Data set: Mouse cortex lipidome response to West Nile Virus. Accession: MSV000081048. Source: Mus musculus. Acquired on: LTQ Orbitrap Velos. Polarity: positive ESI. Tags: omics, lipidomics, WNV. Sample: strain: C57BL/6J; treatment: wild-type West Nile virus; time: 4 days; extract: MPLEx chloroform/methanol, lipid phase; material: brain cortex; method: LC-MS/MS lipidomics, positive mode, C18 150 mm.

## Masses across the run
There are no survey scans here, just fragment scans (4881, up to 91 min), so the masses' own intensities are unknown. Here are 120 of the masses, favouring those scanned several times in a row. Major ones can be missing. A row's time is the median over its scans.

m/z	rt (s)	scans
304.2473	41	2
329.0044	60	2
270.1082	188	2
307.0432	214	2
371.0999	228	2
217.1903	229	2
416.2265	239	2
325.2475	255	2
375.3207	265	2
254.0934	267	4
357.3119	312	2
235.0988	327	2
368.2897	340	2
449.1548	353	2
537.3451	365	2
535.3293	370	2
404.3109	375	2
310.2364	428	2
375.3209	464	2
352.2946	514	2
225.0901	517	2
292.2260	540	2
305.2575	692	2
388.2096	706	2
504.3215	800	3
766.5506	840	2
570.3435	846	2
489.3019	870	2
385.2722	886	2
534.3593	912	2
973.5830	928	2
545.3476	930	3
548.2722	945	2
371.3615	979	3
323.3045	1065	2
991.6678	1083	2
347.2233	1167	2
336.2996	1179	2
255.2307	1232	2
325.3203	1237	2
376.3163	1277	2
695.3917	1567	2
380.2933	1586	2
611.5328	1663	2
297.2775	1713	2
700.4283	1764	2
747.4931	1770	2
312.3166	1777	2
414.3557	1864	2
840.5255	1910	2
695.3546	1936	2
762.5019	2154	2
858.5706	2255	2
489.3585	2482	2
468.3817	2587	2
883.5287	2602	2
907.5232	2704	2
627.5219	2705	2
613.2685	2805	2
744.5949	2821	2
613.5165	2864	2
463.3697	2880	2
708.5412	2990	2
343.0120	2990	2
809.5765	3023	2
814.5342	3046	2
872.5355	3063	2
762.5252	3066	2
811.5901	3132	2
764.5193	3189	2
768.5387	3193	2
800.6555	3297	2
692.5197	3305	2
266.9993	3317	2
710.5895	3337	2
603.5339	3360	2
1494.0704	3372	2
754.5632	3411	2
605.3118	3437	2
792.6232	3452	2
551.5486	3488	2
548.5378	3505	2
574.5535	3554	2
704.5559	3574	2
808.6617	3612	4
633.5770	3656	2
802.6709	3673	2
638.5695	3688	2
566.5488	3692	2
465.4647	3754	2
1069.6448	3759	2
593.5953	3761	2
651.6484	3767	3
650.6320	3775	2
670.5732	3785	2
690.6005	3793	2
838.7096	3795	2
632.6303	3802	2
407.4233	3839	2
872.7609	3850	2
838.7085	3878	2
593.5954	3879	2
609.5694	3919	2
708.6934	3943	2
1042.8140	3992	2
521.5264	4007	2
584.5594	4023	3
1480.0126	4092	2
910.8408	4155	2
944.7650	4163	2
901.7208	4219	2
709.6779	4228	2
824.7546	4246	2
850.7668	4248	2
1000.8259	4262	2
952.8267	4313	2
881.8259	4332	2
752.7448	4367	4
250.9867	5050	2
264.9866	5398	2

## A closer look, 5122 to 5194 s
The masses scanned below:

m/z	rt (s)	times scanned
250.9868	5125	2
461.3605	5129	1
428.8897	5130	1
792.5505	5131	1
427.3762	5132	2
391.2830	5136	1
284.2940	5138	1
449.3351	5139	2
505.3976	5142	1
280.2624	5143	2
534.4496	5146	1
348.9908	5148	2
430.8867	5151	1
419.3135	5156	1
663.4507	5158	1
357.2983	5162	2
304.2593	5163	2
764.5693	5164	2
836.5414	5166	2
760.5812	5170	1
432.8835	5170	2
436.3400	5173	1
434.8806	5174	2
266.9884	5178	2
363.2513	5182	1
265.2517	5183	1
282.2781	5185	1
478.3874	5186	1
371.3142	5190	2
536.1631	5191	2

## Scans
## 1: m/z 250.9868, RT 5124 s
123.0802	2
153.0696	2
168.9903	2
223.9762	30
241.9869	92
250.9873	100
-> Reads as inorganic or metal-containing ion.

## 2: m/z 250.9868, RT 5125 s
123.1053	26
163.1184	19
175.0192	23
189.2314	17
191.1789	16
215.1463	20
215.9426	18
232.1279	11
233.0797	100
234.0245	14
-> Reads as inorganic or metal-containing ion. This scan alone may not settle the call.

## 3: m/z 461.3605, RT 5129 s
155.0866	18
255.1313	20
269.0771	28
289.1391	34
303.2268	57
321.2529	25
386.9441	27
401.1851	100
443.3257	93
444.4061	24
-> Best ion formula, uncertain: C29H49O4+. This scan alone may not settle the call. Much of the strong signal is not assigned to this ion.

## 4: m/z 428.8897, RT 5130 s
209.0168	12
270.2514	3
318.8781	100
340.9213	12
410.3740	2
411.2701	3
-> Likely Tris(1,3-dichloro-2-propyl) phosphate, O=P(OC(CCl)CCl)(OC(CCl)CCl)OC(CCl)CCl (C9H15Cl6O4P, [M+H]+). Class: Organic phosphoric acids and derivatives. This scan alone may not settle the call.
Possible structures for C9H15Cl6O4P [M+H]+ (probability):
- Tris(1,3-dichloro-2-propyl) phosphate, O=P(OC(CCl)CCl)(OC(CCl)CCl)OC(CCl)CCl: 0.74
- not listed: 0.26

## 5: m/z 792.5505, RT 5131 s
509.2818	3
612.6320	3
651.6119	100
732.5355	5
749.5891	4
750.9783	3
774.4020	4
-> Best ion formula, uncertain: C45H79NO8P+. Much of the strong signal is not assigned to this ion.

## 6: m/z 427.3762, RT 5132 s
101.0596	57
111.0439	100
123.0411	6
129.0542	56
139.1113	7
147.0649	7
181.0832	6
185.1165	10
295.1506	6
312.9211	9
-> Ion C26H51O4+, likely [M+H]+ of C26H50O4; structure open.
Possible structures for C26H50O4 [M+H]+ (probability):
- bis(8-methylnonyl) hexanedioate, CC(C)CCCCCCCOC(=O)CCCCC(=O)OCCCCCCCC(C)C: 0.21
- didecyl hexanedioate, CCCCCCCCCCOC(=O)CCCCC(=O)OCCCCCCCCCC: 0.08
- bis(5-methyl-2-propan-2-ylhexyl) hexanedioate, CC(C)CCC(COC(=O)CCCCC(=O)OCC(CCC(C)C)C(C)C)C(C)C: 0.03
- not listed: 0.68
Peak formulas, by exact mass:
- 185.1165 C10H17O3+
- 147.0649 C6H11O4+
- 139.1113 C9H15O+
- 129.0542 C6H9O3+
- 111.0439 C6H7O2+
- 101.0596 C5H9O2+

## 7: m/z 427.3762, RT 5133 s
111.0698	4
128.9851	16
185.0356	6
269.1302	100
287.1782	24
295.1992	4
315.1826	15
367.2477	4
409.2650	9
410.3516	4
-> Best ion formula, uncertain: C26H51O4+. Much of the strong signal is not assigned to this ion.

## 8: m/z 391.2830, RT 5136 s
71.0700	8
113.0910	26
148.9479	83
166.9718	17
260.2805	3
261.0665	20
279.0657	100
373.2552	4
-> Best ion formula, uncertain: C24H39O4+. This scan alone may not settle the call. Much of the strong signal is not assigned to this ion.

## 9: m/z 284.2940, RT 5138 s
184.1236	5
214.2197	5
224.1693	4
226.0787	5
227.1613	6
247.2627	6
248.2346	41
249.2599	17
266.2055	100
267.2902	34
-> Best ion formula, uncertain: C18H38NO+.

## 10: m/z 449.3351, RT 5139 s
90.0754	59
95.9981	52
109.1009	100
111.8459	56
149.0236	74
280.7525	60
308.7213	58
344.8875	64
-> Best ion formula, uncertain: C26H45N2O4+.

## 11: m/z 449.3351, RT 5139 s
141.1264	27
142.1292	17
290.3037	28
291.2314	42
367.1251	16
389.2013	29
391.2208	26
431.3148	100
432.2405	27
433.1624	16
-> Best ion formula, uncertain: C26H45N2O4+. This scan alone may not settle the call.

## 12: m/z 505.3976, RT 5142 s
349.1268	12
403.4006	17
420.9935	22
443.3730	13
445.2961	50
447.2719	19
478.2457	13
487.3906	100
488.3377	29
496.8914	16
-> Best ion formula, uncertain: C30H53N2O4+.

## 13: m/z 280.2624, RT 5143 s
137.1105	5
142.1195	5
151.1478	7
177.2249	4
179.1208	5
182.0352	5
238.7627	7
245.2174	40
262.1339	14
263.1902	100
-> Ion formula C18H34NO+; adduct and structure open. This scan alone may not settle the call. Much of the strong signal is not assigned to this ion.

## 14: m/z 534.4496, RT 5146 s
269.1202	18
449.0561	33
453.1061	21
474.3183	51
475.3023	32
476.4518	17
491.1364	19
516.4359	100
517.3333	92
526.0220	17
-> Best ion formula, uncertain: C33H60NO4+.

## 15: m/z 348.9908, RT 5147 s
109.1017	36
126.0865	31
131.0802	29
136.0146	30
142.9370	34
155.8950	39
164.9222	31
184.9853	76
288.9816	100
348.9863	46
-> Reads as inorganic or metal-containing ion.

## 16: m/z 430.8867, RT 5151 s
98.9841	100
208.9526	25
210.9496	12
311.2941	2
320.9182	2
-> Reads as inorganic or metal-containing ion.

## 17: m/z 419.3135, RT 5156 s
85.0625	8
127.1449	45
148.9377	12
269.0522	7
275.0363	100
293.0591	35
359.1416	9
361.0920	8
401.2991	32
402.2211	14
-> Best ion formula, uncertain: C26H43O4+. Much of the strong signal is not assigned to this ion.

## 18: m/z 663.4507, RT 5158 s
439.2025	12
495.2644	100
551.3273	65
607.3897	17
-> Likely Tris(2,4-di-tert-butylphenyl)phosphate, CC(C)(C)c1ccc(OP(=O)(Oc2ccc(C(C)(C)C)cc2C(C)(C)C)Oc2ccc(C(C)(C)C)cc2C(C)(C)C)c(C(C)(C)C)c1 (C42H63O4P, [M+H]+). Class: Organic phosphoric acids and derivatives.
Possible structures for C42H63O4P [M+H]+ (probability):
- Tris(2,4-di-tert-butylphenyl)phosphate, CC(C)(C)c1ccc(OP(=O)(Oc2ccc(C(C)(C)C)cc2C(C)(C)C)Oc2ccc(C(C)(C)C)cc2C(C)(C)C)c(C(C)(C)C)c1: 0.80
- tris(3,5-ditert-butylphenyl) phosphate, CC(C)(C)c1cc(OP(=O)(Oc2cc(C(C)(C)C)cc(C(C)(C)C)c2)Oc2cc(C(C)(C)C)cc(C(C)(C)C)c2)cc(C(C)(C)C)c1: 0.04
- not listed: 0.16
Peak formulas, by exact mass:
- 607.3897 C38H56O4P+ (loss of C4H8)
- 551.3273 C34H48O4P+ (loss of C8H16)
- 495.2644 C30H40O4P+ (loss of C12H24)
- 439.2025 C26H32O4P+

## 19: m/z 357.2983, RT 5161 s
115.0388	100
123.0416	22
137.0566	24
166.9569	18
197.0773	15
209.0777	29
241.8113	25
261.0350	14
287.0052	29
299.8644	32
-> Ion C21H41O4+, likely [M+H]+ of C21H40O4; structure open.

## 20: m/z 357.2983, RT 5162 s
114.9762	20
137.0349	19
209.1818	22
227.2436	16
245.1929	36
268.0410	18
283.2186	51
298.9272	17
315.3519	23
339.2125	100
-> Best ion formula, uncertain: C21H41O4+. This scan alone may not settle the call. Much of the strong signal is not assigned to this ion.

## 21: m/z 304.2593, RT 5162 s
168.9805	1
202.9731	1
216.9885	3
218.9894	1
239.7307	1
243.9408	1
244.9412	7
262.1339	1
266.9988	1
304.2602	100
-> Ion formula C18H35NNaO+; adduct and structure open. This ion alone may not settle the call.

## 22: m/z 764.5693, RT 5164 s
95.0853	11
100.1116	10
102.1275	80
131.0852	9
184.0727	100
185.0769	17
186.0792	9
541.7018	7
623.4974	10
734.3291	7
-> By mass alone: 131.0852 C10H11+, 102.1275 C6H16N+, 100.1116 C6H14N+, 95.0853 C7H11+. No confident formula. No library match.

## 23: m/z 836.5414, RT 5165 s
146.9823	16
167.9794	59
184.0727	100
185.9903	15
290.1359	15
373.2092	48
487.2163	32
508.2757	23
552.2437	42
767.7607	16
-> Likely the lipid PC 38:7;O2 (C46H78NO10P, [M+H]+).

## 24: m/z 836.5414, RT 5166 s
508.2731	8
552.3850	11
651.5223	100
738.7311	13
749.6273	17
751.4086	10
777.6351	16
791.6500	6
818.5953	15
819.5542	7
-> Best ion formula, uncertain: C46H79NO10P+. This scan alone may not settle the call.

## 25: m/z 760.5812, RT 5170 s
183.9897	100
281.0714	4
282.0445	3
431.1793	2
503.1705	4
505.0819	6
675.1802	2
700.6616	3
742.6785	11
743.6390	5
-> Ion formula C42H83NO8P+; adduct and structure open. This scan alone may not settle the call. Much of the strong signal is not assigned to this ion.

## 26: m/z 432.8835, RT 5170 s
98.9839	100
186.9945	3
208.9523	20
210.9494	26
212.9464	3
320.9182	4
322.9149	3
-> Reads as inorganic or metal-containing ion.

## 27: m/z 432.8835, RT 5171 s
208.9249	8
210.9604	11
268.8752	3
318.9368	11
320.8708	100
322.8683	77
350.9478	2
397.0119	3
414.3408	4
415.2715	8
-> Reads as inorganic or metal-containing ion. This scan alone may not settle the call.

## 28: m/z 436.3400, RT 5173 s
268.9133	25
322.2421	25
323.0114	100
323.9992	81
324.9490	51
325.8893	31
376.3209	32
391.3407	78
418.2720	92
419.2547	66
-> Best ion formula, uncertain: C26H46NO4+. Much of the strong signal is not assigned to this ion.

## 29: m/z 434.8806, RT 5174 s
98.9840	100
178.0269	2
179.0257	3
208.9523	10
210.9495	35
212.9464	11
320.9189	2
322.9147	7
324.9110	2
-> Reads as inorganic or metal-containing ion.

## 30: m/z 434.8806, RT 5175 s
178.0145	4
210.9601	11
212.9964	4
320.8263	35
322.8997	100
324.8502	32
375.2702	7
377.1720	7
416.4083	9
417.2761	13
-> Reads as inorganic or metal-containing ion. This scan alone may not settle the call.

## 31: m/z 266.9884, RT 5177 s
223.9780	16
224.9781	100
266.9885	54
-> Reads as inorganic or metal-containing ion.

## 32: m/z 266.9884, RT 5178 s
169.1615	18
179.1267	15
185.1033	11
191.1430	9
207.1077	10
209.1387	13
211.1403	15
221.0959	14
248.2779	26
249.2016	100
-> Reads as inorganic or metal-containing ion. This scan alone may not settle the call.

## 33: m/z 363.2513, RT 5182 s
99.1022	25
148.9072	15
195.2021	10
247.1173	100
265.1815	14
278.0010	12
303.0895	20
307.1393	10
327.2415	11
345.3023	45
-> Best ion formula, uncertain: C22H35O4+. This scan alone may not settle the call. Much of the strong signal is not assigned to this ion.

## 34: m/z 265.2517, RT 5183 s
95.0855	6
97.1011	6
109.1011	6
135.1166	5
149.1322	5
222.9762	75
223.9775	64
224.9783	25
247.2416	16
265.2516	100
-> Ion formula C18H33O+; adduct and structure open.

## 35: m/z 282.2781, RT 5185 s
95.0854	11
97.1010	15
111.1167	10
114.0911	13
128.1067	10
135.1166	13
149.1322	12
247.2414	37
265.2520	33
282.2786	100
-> Tentatively the lipid FA 18:1 amide (C18H35NO, [M+H]+).
Peak formulas, by exact mass:
- 282.2786 C18H36NO+ (precursor)
- 265.2520 C18H33O+ (loss of NH3)
- 247.2414 C18H31+ (loss of H2O + NH3)
- 149.1322 C11H17+
- 135.1166 C10H15+
- 128.1067 C7H14NO+ (loss of C11H22)
- 114.0911 C6H12NO+ (loss of C12H24)
- 111.1167 C8H15+ (loss of C10H21NO)
- 97.1010 C7H13+ (loss of C11H23NO)
- 95.0854 C7H11+ (loss of C11H25NO)

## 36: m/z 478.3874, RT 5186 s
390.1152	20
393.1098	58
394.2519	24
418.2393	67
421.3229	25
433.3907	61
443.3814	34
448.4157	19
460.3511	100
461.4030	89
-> Best ion formula, uncertain: C29H52NO4+. This scan alone may not settle the call.

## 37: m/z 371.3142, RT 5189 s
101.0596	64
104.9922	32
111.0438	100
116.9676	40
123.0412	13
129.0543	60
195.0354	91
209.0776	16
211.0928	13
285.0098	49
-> [M+H]+ of C22H42O4; a weak lead is Di(2-ethylhexyl) adipate, CCCCC(CC)COC(=O)CCCCC(=O)OCC(CC)CCCC or something close to it.

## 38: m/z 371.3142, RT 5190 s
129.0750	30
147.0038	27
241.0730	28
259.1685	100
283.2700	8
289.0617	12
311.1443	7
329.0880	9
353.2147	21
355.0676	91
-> Ion formula C22H43O4+; adduct and structure open. This scan alone may not settle the call. Much of the strong signal is not assigned to this ion.

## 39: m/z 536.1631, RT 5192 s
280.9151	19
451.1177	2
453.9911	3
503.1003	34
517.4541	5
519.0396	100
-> Reads as siloxane background ion. This scan alone may not settle the call.

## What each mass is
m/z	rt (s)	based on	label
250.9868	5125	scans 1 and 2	probably an inorganic or metal-containing ion
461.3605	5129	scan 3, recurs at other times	tentatively C29H49O4+ (the spectrum may be mixed) (perhaps background, or a peak's tail)
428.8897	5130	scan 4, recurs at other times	likely Tris(1,3-dichloro-2-propyl) phosphate, C9H15Cl6O4P [M+H]+, usually a lab contaminant (perhaps background, or a peak's tail)
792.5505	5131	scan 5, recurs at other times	tentatively C45H79NO8P+ (the spectrum may be mixed) (perhaps background, or a peak's tail)
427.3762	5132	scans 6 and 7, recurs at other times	probably C26H50O4 [M+H]+ (perhaps background, or a peak's tail)
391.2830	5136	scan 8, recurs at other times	tentatively C24H39O4+ (the spectrum may be mixed) (perhaps background, or a peak's tail)
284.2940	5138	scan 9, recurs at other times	tentatively C18H38NO+ (perhaps background, or a peak's tail)
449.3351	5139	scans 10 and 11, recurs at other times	tentatively C26H45N2O4+ (perhaps background, or a peak's tail)
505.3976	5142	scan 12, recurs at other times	tentatively C30H53N2O4+ (perhaps background, or a peak's tail)
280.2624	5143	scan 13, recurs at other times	probably C18H34NO+ (the spectrum may be mixed) (perhaps background, or a peak's tail)
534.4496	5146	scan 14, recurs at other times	tentatively C33H60NO4+ (perhaps background, or a peak's tail)
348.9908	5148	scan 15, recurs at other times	probably an inorganic or metal-containing ion (perhaps background, or a peak's tail)
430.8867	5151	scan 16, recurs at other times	probably an inorganic or metal-containing ion (perhaps background, or a peak's tail)
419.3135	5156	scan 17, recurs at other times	tentatively C26H43O4+ (the spectrum may be mixed) (perhaps background, or a peak's tail)
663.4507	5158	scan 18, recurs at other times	likely Tris(2,4-di-tert-butylphenyl)phosphate, C42H63O4P [M+H]+, usually a lab contaminant (perhaps background, or a peak's tail)
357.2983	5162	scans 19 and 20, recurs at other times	probably C21H40O4 [M+H]+ (perhaps background, or a peak's tail)
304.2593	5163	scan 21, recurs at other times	probably C18H35NNaO+ (perhaps background, or a peak's tail)
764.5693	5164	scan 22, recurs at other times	no label (perhaps background, or a peak's tail)
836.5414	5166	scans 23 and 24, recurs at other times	likely PC 38:7;O2, C46H78NO10P [M+H]+ (perhaps background, or a peak's tail)
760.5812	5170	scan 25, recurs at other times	probably C42H83NO8P+ (the spectrum may be mixed) (perhaps background, or a peak's tail)
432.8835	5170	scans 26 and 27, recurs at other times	probably an inorganic or metal-containing ion (perhaps background, or a peak's tail)
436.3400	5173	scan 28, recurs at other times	tentatively C26H46NO4+ (the spectrum may be mixed) (perhaps background, or a peak's tail)
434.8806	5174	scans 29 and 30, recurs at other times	probably an inorganic or metal-containing ion (perhaps background, or a peak's tail)
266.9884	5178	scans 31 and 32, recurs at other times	probably an inorganic or metal-containing ion (perhaps background, or a peak's tail)
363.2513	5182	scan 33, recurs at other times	tentatively C22H35O4+ (the spectrum may be mixed) (perhaps background, or a peak's tail)
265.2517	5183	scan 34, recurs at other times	probably C18H33O+ (perhaps background, or a peak's tail)
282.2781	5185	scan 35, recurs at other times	tentatively FA 18:1 amide, C18H35NO [M+H]+, usually a lab contaminant (perhaps background, or a peak's tail)
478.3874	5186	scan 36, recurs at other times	tentatively C29H52NO4+ (perhaps background, or a peak's tail)
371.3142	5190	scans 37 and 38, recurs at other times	tentatively Di(2-ethylhexyl) adipate or an isomer, C22H42O4 [M+H]+, usually a lab contaminant (perhaps background, or a peak's tail)
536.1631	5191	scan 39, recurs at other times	probably a siloxane background ion (perhaps background, or a peak's tail)